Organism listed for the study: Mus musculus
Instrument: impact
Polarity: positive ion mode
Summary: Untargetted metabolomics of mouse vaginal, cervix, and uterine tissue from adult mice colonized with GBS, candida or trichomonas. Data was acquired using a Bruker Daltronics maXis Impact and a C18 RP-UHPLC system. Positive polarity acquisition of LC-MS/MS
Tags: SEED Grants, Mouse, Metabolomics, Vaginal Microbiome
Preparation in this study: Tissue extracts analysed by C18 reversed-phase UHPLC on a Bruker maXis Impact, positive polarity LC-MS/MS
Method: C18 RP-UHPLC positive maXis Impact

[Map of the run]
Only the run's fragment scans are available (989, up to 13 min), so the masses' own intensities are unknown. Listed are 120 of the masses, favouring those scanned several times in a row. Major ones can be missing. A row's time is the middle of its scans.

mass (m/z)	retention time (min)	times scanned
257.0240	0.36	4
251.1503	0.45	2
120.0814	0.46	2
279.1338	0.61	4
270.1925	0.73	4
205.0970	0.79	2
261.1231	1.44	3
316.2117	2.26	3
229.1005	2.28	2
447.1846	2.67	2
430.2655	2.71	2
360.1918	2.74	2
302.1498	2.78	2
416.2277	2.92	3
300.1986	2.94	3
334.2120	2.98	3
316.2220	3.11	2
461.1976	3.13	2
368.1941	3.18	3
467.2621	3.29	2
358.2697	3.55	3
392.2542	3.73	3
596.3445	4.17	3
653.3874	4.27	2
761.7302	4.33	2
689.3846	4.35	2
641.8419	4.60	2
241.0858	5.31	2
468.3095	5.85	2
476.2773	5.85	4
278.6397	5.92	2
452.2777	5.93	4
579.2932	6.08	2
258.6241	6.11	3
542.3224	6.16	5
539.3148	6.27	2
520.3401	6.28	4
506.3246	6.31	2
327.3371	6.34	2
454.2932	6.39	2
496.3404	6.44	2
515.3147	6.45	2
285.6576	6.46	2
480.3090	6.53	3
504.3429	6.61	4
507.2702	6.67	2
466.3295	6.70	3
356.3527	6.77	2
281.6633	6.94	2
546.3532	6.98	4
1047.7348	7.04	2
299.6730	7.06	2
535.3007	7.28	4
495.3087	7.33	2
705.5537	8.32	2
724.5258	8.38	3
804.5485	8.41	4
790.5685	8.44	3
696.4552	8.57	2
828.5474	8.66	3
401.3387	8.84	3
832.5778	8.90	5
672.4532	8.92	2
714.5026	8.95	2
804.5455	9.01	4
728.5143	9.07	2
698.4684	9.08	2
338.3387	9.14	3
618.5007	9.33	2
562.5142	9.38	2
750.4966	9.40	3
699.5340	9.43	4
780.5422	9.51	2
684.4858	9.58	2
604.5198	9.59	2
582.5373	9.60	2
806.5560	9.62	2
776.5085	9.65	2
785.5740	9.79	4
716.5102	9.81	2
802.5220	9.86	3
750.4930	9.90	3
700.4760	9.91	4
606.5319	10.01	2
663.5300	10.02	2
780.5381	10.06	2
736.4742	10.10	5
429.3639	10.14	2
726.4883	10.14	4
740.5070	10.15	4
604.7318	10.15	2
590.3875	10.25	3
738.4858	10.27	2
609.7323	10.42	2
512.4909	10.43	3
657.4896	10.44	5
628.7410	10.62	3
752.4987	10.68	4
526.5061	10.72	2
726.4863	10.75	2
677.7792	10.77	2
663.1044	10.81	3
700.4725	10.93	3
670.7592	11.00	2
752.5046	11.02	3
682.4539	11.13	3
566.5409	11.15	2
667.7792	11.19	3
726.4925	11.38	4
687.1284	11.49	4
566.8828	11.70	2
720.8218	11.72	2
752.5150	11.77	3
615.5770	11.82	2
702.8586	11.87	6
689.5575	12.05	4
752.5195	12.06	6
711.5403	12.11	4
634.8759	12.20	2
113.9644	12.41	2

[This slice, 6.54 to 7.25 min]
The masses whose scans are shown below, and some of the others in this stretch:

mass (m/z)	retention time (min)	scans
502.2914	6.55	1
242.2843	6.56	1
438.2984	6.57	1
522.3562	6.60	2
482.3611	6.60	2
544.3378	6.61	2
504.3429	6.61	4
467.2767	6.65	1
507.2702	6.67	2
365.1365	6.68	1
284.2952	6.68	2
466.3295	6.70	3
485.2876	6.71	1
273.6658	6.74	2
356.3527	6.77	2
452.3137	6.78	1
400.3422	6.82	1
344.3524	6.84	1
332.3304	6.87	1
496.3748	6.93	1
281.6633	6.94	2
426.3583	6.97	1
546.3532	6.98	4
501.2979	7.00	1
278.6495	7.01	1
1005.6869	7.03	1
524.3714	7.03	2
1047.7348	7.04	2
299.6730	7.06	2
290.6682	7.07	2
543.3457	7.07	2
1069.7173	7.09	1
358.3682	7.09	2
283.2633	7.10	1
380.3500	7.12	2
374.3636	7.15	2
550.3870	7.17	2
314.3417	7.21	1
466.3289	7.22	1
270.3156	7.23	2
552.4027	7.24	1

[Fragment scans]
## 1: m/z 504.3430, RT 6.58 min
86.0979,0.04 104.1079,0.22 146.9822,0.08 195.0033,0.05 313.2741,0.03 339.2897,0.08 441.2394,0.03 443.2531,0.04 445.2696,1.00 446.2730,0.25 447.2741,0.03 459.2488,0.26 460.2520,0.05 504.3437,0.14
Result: C24H52NNaO6P+; most likely C24H52NO6P as [M+Na]+. No structure assigned. Estimated probability 0.99. Class: Glycerophospholipids.
Annotated peaks:
- 504.3437 = precursor
- 445.2696 = C21H43NaO6P+ (C3H9N lost)
- 195.0033 = C3H9NaO6P+
- 146.9822 = C2H5NaO4P+
- 104.1079 = C5H14NO+

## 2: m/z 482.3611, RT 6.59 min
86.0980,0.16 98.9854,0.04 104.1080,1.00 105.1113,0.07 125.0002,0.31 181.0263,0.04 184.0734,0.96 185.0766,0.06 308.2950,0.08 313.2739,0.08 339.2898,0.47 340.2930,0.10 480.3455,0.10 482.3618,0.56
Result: Appears at about the same time as scan 1, and the two masses fit one molecule, C24H52NO6P, as [M+Na]+ there and [M+H]+ here. Level 3: C24H52NO6P | [M+H]+ | LPC O-16:0 or isomer.
Annotated peaks:
- 482.3618 = precursor
- 125.0002 = C2H6O4P+
- 104.1080 = C5H14NO+
- 98.9854 = H4O4P+

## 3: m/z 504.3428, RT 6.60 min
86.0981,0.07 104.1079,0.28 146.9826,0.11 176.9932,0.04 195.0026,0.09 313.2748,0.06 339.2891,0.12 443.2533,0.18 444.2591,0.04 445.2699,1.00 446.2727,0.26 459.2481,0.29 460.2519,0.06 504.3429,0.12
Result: Appears at about the same time as scan 2, and the two masses fit one molecule, C24H52NO6P, as [M+H]+ there and [M+Na]+ here. So this ion is probably C24H52NNaO6P+.
Annotated peaks:
- 504.3429 = precursor
- 445.2699 = C21H43NaO6P+ (C3H9N lost)
- 313.2748 = C19H37O3+
- 195.0026 = C3H9NaO6P+
- 146.9826 = C2H5NaO4P+
- 104.1079 = C5H14NO+

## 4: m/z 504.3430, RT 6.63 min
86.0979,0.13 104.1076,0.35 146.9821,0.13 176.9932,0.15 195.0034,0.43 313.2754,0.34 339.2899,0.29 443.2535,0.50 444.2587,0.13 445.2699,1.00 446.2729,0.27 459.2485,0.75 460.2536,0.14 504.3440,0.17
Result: Appears at about the same time as scan 2, and together they fit one molecule, C24H52NO6P, as [M+H]+ there and [M+Na]+ here. The ion is then C24H52NNaO6P+.
Annotated peaks:
- 504.3440 = precursor
- 445.2699 = C21H43NaO6P+ (C3H9N lost)
- 313.2754 = C19H37O3+
- 195.0034 = C3H9NaO6P+
- 176.9932 = C3H7NaO5P+
- 146.9821 = C2H5NaO4P+
- 104.1076 = C5H14NO+

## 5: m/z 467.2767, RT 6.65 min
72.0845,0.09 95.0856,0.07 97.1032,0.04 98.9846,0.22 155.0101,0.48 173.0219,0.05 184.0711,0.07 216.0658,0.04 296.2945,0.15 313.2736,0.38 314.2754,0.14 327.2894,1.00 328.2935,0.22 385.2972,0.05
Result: A weak lead: LPG 16:0, C22H45O9P, [M+H-H2O]+. Estimated probability 0.58.
Annotated peaks:
- 385.2972 = C22H41O5+ (H3O3P lost)
- 327.2894 = C20H39O3+ (C2H5O5P lost)
- 313.2736 = C19H37O3+ (C3H7O5P lost)
- 173.0219 = C3H10O6P+
- 155.0101 = C3H8O5P+
- 98.9846 = H4O4P+
- 95.0856 = C7H11+

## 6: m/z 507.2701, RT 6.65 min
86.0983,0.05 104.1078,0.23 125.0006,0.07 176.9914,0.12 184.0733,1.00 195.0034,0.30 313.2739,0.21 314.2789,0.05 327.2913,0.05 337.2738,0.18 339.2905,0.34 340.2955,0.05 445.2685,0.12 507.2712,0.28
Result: By mass alone: 104.1078 C5H14NO+. Formula candidates: C26H39N2O8+, score 0.33. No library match.

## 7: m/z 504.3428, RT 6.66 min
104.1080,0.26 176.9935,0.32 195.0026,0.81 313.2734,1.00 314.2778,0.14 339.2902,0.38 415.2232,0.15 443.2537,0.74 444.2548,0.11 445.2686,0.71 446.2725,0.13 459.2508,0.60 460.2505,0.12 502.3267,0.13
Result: Comes out with scan 2, and together they fit one molecule, C24H52NO6P, as [M+H]+ there and [M+Na]+ here. A weak lead: LPC O-16:0, C24H52NO6P, [M+Na]+. Estimated probability 0.61.
Annotated peaks:
- 445.2686 = C21H43NaO6P+ (C3H9N lost)
- 339.2902 = C21H39O3+
- 313.2734 = C19H37O3+
- 195.0026 = C3H9NaO6P+
- 176.9935 = C3H7NaO5P+
- 104.1080 = C5H14NO+

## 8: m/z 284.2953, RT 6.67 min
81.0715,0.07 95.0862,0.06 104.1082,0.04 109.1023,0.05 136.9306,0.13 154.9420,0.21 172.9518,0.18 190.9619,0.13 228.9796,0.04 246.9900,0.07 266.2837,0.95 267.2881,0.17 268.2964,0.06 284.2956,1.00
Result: Composition C18H38NO+; not identified further.

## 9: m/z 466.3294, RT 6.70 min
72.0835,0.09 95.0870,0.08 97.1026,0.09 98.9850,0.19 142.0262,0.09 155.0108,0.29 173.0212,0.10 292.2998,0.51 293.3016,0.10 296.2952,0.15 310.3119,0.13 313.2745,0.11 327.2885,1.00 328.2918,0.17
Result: Composition C23H49NO6P+; not identified further. Estimated probability 1.00. Class: Glycerophospholipids.
Annotated peaks:
- 313.2745 = C19H37O3+ (C4H12NO3P lost)
- 310.3119 = C20H40NO+ (C3H9O5P lost)
- 296.2952 = C19H38NO+ (C4H11O5P lost)
- 292.2998 = C20H38N+
- 173.0212 = C3H10O6P+
- 155.0108 = C3H8O5P+
- 142.0262 = C2H9NO4P+
- 98.9850 = H4O4P+

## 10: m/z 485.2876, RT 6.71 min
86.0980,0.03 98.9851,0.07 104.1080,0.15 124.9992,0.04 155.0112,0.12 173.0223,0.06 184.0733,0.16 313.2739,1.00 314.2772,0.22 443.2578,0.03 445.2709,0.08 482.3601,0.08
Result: A weak lead: LPG 16:0, C22H45O9P, [M+H]+. Another ion of the same compound would help confirm this. Estimated probability 0.68.
Annotated peaks:
- 313.2739 = C19H37O3+ (C3H9O6P lost)
- 173.0223 = C3H10O6P+
- 155.0112 = C3H8O5P+
- 98.9851 = H4O4P+

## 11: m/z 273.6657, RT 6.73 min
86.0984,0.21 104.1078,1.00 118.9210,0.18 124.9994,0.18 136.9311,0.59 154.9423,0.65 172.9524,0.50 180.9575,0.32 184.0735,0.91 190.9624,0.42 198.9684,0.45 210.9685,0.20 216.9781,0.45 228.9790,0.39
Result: Likely inorganic or metal-containing ion. Estimated probability 0.80.

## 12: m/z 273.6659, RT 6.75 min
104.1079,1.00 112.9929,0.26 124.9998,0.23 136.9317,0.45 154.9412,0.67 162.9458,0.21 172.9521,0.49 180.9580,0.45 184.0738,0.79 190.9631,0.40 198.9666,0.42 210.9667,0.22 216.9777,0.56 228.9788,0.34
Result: Likely inorganic or metal-containing ion. Estimated probability 0.80.

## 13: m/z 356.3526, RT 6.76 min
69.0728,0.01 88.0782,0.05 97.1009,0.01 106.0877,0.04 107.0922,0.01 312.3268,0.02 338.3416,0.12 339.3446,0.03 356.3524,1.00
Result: [M+H]+ of C22H45NO2; a weak lead is n-oleyldiethanolamine, CCCCCCCCC=CCCCCCCCCN(CCO)CCO or something close to it. This scan alone may not settle the call. Estimated probability 0.67.
Annotated peaks:
- 356.3524 = precursor
- 338.3416 = C22H44NO+ (H2O lost)
- 312.3268 = C20H42NO+ (C2H4O lost)
- 97.1009 = C7H13+

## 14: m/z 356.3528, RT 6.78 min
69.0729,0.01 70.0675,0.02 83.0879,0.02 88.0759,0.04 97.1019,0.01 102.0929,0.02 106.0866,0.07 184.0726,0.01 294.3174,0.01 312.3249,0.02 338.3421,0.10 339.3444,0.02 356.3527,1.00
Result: [M+H]+ of C22H45NO2; a weak lead is n-oleyldiethanolamine, CCCCCCCCC=CCCCCCCCCN(CCO)CCO or something close to it. Estimated probability 0.69.
Annotated peaks:
- 356.3527 = precursor
- 338.3421 = C22H44NO+ (H2O lost)
- 294.3174 = C20H40N+ (C2H6O2 lost)
- 106.0866 = C4H12NO2+
- 97.1019 = C7H13+
- 88.0759 = C4H10NO+

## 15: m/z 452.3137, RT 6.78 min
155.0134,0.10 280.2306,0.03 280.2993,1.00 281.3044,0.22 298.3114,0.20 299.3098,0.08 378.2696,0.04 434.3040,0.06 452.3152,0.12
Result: Composition C22H47NO6P+; not identified further. This scan alone may not settle the call.

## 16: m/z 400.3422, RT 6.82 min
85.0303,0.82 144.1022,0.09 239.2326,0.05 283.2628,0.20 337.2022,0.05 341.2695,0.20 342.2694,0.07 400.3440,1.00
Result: Composition C23H46NO4+; not identified further. This scan alone may not settle the call.

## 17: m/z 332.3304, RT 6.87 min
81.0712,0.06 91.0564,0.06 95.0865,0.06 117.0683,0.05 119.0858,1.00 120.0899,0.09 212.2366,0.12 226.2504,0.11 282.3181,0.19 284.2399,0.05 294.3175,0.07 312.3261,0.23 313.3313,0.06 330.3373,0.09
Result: Best ion formula, uncertain: C23H42N+. Estimated probability 0.66.
Possible structures for C23H42N [M]+ (probability):
- dodecyl-[(4-ethylphenyl)methyl]-dimethylazanium, CCCCCCCCCCCC[N+](C)(C)Cc1ccc(CC)cc1: 10%
- none of these: 90%
Annotated peaks:
- 294.3175 = C20H40N+ (C3H2 lost)
- 119.0858 = C9H11+
- 95.0865 = C7H11+

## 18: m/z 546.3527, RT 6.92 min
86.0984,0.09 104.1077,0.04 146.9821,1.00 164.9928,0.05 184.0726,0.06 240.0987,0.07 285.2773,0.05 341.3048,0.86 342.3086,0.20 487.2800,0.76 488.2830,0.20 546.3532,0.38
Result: Likely the lipid LPC 18:0 (C26H54NO7P, [M+Na]+). Estimated probability 0.75.
Annotated peaks:
- 546.3532 = precursor
- 487.2800 = C23H45NaO7P+ (C3H9N lost)
- 341.3048 = C21H41O3+
- 164.9928 = C2H7NaO5P+
- 146.9821 = C2H5NaO4P+
- 104.1077 = C5H14NO+

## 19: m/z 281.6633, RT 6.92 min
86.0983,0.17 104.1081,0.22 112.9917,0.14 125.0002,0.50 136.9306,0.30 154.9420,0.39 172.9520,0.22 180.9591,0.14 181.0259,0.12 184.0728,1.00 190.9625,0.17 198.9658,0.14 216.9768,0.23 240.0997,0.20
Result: Likely inorganic or metal-containing ion. This scan alone may not settle the call. Estimated probability 0.78.

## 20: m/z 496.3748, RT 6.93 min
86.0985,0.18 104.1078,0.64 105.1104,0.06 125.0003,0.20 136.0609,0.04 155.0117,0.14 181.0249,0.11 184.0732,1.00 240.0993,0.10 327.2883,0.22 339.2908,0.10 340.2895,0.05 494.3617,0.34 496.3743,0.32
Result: Likely the lipid LPC O-17:0 (C25H54NO6P, [M+H]+). Estimated probability 0.74.
Annotated peaks:
- 496.3743 = precursor
- 240.0993 = C8H19NO5P+
- 155.0117 = C3H8O5P+
- 125.0003 = C2H6O4P+
- 104.1078 = C5H14NO+

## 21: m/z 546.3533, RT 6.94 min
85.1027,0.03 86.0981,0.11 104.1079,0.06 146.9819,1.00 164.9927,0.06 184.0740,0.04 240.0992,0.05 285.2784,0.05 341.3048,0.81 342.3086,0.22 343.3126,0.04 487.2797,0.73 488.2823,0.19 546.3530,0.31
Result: Likely the lipid LPC 18:0 (C26H54NO7P, [M+Na]+). Estimated probability 0.75.
Annotated peaks:
- 546.3530 = precursor
- 487.2797 = C23H45NaO7P+ (C3H9N lost)
- 341.3048 = C21H41O3+
- 164.9927 = C2H7NaO5P+
- 146.9819 = C2H5NaO4P+
- 104.1079 = C5H14NO+

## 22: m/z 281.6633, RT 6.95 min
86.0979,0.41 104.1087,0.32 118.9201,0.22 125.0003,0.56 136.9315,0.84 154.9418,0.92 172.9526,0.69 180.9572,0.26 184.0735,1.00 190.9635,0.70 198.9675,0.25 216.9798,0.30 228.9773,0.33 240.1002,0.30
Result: Likely inorganic or metal-containing ion. Estimated probability 0.80.

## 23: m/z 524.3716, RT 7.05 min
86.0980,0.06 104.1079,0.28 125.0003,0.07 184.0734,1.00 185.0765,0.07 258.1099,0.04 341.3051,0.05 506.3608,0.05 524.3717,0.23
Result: Appears at about the same time as scan 18, and together they fit one molecule, C26H54NO7P, as [M+Na]+ there and [M+H]+ here. lysophosphatidylcholine; LPC 18:0; C26H54NO7P; [M+H]+.
Annotated peaks:
- 524.3717 = precursor
- 506.3608 = C26H53NO6P+ (H2O lost)
- 341.3051 = C21H41O3+ (C5H14NO4P lost)
- 125.0003 = C2H6O4P+
- 104.1079 = C5H14NO+

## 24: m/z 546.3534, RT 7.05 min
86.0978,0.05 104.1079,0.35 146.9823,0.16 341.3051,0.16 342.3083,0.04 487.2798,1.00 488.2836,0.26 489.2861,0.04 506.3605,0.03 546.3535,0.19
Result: [M+Na]+ of LPC 18:0, C26H54NO7P; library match, given at the level the spectrum supports.
Annotated peaks:
- 487.2798 = C23H45NaO7P+ (C3H9N lost)
- 341.3051 = C21H41O3+
- 146.9823 = C2H5NaO4P+
- 104.1079 = C5H14NO+

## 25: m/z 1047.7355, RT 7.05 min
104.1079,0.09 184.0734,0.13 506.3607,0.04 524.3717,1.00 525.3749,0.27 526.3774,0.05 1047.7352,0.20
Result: Comes out with scan 18, and together they fit one molecule, C26H54NO7P, as [M+Na]+ there and [2M+H]+ here. So this ion is probably C52H109N2O14P2+.

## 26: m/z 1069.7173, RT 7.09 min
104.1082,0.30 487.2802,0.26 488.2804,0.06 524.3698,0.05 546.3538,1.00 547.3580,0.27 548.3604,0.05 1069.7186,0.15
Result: Composition C52H108N2NaO14P2+; not identified further. Some main peaks are unassigned, so the spectrum may be mixed.

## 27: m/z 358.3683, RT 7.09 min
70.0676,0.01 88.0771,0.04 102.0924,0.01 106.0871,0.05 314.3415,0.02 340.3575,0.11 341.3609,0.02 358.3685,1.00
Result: Composition C22H48NO2+; not identified further. Estimated probability 1.00.
Annotated peaks:
- 358.3685 = precursor
- 340.3575 = C22H46NO+ (H2O lost)
- 314.3415 = C20H44NO+ (C2H4O lost)

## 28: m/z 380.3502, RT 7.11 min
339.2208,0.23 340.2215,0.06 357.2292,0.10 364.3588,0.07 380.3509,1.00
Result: Composition C22H47NNaO2+; not identified further. Another ion of the same compound would help confirm this.

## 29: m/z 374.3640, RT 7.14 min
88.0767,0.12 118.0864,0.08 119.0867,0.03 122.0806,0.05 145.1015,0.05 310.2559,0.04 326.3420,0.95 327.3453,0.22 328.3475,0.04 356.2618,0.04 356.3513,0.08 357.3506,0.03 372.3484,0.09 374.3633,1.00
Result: [M+H]+ of C22H47NO3; a weak lead is N,N-bis(2-hydroxyethyl)octadecan-1-amine oxide, CCCCCCCCCCCCCCCCCC[N+]([O-])(CCO)CCO or something close to it. Estimated probability 0.63. Class: Organonitrogen compounds.
Annotated peaks:
- 374.3633 = precursor
- 326.3420 = C21H44NO+ (CH4O2 lost)
- 118.0864 = C5H12NO2+
- 88.0767 = C4H10NO+

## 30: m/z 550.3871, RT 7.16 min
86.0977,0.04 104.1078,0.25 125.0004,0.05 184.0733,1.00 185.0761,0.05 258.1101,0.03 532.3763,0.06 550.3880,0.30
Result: Level 3: LPC 20:1 | C28H56NO7P | [M+H]+.
Annotated peaks:
- 550.3880 = precursor
- 532.3763 = C28H55NO6P+ (H2O lost)
- 125.0004 = C2H6O4P+
- 104.1078 = C5H14NO+

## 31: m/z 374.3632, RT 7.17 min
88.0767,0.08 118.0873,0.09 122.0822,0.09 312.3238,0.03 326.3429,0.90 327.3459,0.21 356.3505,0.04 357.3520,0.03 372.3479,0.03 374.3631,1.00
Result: [M+H]+ of C22H47NO3; a weak lead is N,N-bis(2-hydroxyethyl)octadecan-1-amine oxide, CCCCCCCCCCCCCCCCCC[N+]([O-])(CCO)CCO or something close to it. Estimated probability 0.64.
Annotated peaks:
- 374.3631 = precursor
- 326.3429 = C21H44NO+ (CH4O2 lost)
- 122.0822 = C4H12NO3+
- 118.0873 = C5H12NO2+
- 88.0767 = C4H10NO+

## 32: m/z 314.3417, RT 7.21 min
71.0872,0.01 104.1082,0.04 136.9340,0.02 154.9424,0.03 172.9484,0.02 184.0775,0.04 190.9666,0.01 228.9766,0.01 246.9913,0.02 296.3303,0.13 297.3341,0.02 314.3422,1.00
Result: Best ion formula, uncertain: C20H44NO+.

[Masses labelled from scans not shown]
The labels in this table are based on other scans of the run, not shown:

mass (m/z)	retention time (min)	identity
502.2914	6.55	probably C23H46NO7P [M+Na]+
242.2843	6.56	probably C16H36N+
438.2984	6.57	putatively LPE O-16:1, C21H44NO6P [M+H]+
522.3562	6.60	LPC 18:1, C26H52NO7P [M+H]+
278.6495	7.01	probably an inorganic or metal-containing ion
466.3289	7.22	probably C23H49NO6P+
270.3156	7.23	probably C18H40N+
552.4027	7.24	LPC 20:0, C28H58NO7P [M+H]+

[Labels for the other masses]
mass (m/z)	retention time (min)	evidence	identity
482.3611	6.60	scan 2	tentatively LPC O-16:0 or an isomer, C24H52NO6P [M+H]+
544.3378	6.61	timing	probably [M+Na]+ of the molecule that gives 522.3562 (LPC 18:1)
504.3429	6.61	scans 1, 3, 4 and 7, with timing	probably [M+Na]+ of the molecule that gives 482.3611 (tentatively LPC O-16:0 or an isomer)
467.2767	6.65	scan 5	tentatively LPG 16:0, C22H45O9P [M+H-H2O]+
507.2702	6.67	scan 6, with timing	probably [M+Na]+ of the molecule that gives 485.2876 (tentatively LPG 16:0)
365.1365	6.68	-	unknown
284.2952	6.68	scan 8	probably C18H38NO+
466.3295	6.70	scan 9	C23H49NO6P+
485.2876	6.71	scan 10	tentatively LPG 16:0, C22H45O9P [M+H]+
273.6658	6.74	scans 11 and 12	probably an inorganic or metal-containing ion
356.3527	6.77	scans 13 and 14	tentatively n-oleyldiethanolamine or an isomer, C22H45NO2 [M+H]+, usually a lab contaminant
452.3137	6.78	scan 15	probably C22H47NO6P+
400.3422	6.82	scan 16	probably C23H46NO4+
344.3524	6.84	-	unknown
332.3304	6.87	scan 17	tentatively C23H42N+
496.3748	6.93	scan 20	likely LPC O-17:0, C25H54NO6P [M+H]+
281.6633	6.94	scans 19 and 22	probably an inorganic or metal-containing ion
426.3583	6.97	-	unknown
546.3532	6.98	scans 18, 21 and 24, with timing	probably [M+Na]+ of the molecule that gives 524.3714 (LPC 18:0)
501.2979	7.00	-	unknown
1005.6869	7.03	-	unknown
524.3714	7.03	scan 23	LPC 18:0, C26H54NO7P [M+H]+
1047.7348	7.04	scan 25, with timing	probably [2M+H]+ of the molecule that gives 524.3714 (LPC 18:0)
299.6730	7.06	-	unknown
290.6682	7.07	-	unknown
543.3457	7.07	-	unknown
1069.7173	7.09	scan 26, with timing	probably [2M+Na]+ of the molecule that gives 524.3714 (LPC 18:0)
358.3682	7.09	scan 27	C22H48NO2+
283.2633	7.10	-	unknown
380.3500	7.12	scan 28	probably C22H47NNaO2+
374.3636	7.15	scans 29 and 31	tentatively N,N-bis(2-hydroxyethyl)octadecan-1-amine oxide or an isomer, C22H47NO3 [M+H]+, usually a lab contaminant
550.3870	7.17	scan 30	LPC 20:1, C28H56NO7P [M+H]+
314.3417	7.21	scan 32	tentatively C20H44NO+

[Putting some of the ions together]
- At 6.60 min, 2 masses probably come from one molecule, LPC 18:1 (C26H52NO7P): 522.3562 [M+H]+ and 544.3378 [M+Na]+.
- At 6.60 min, 2 masses probably come from one molecule, tentatively LPC O-16:0 or an isomer (C24H52NO6P): 482.3611 [M+H]+ and 504.3429 [M+Na]+.
- At 6.71 min, 2 masses probably come from one molecule, tentatively LPG 16:0 (C22H45O9P): 485.2876 [M+H]+ and 507.2702 [M+Na]+.
- At 7.03 min, 4 masses probably come from one molecule, LPC 18:0 (C26H54NO7P): 524.3714 [M+H]+, 546.3532 [M+Na]+, 1047.7348 [2M+H]+ and 1069.7173 [2M+Na]+.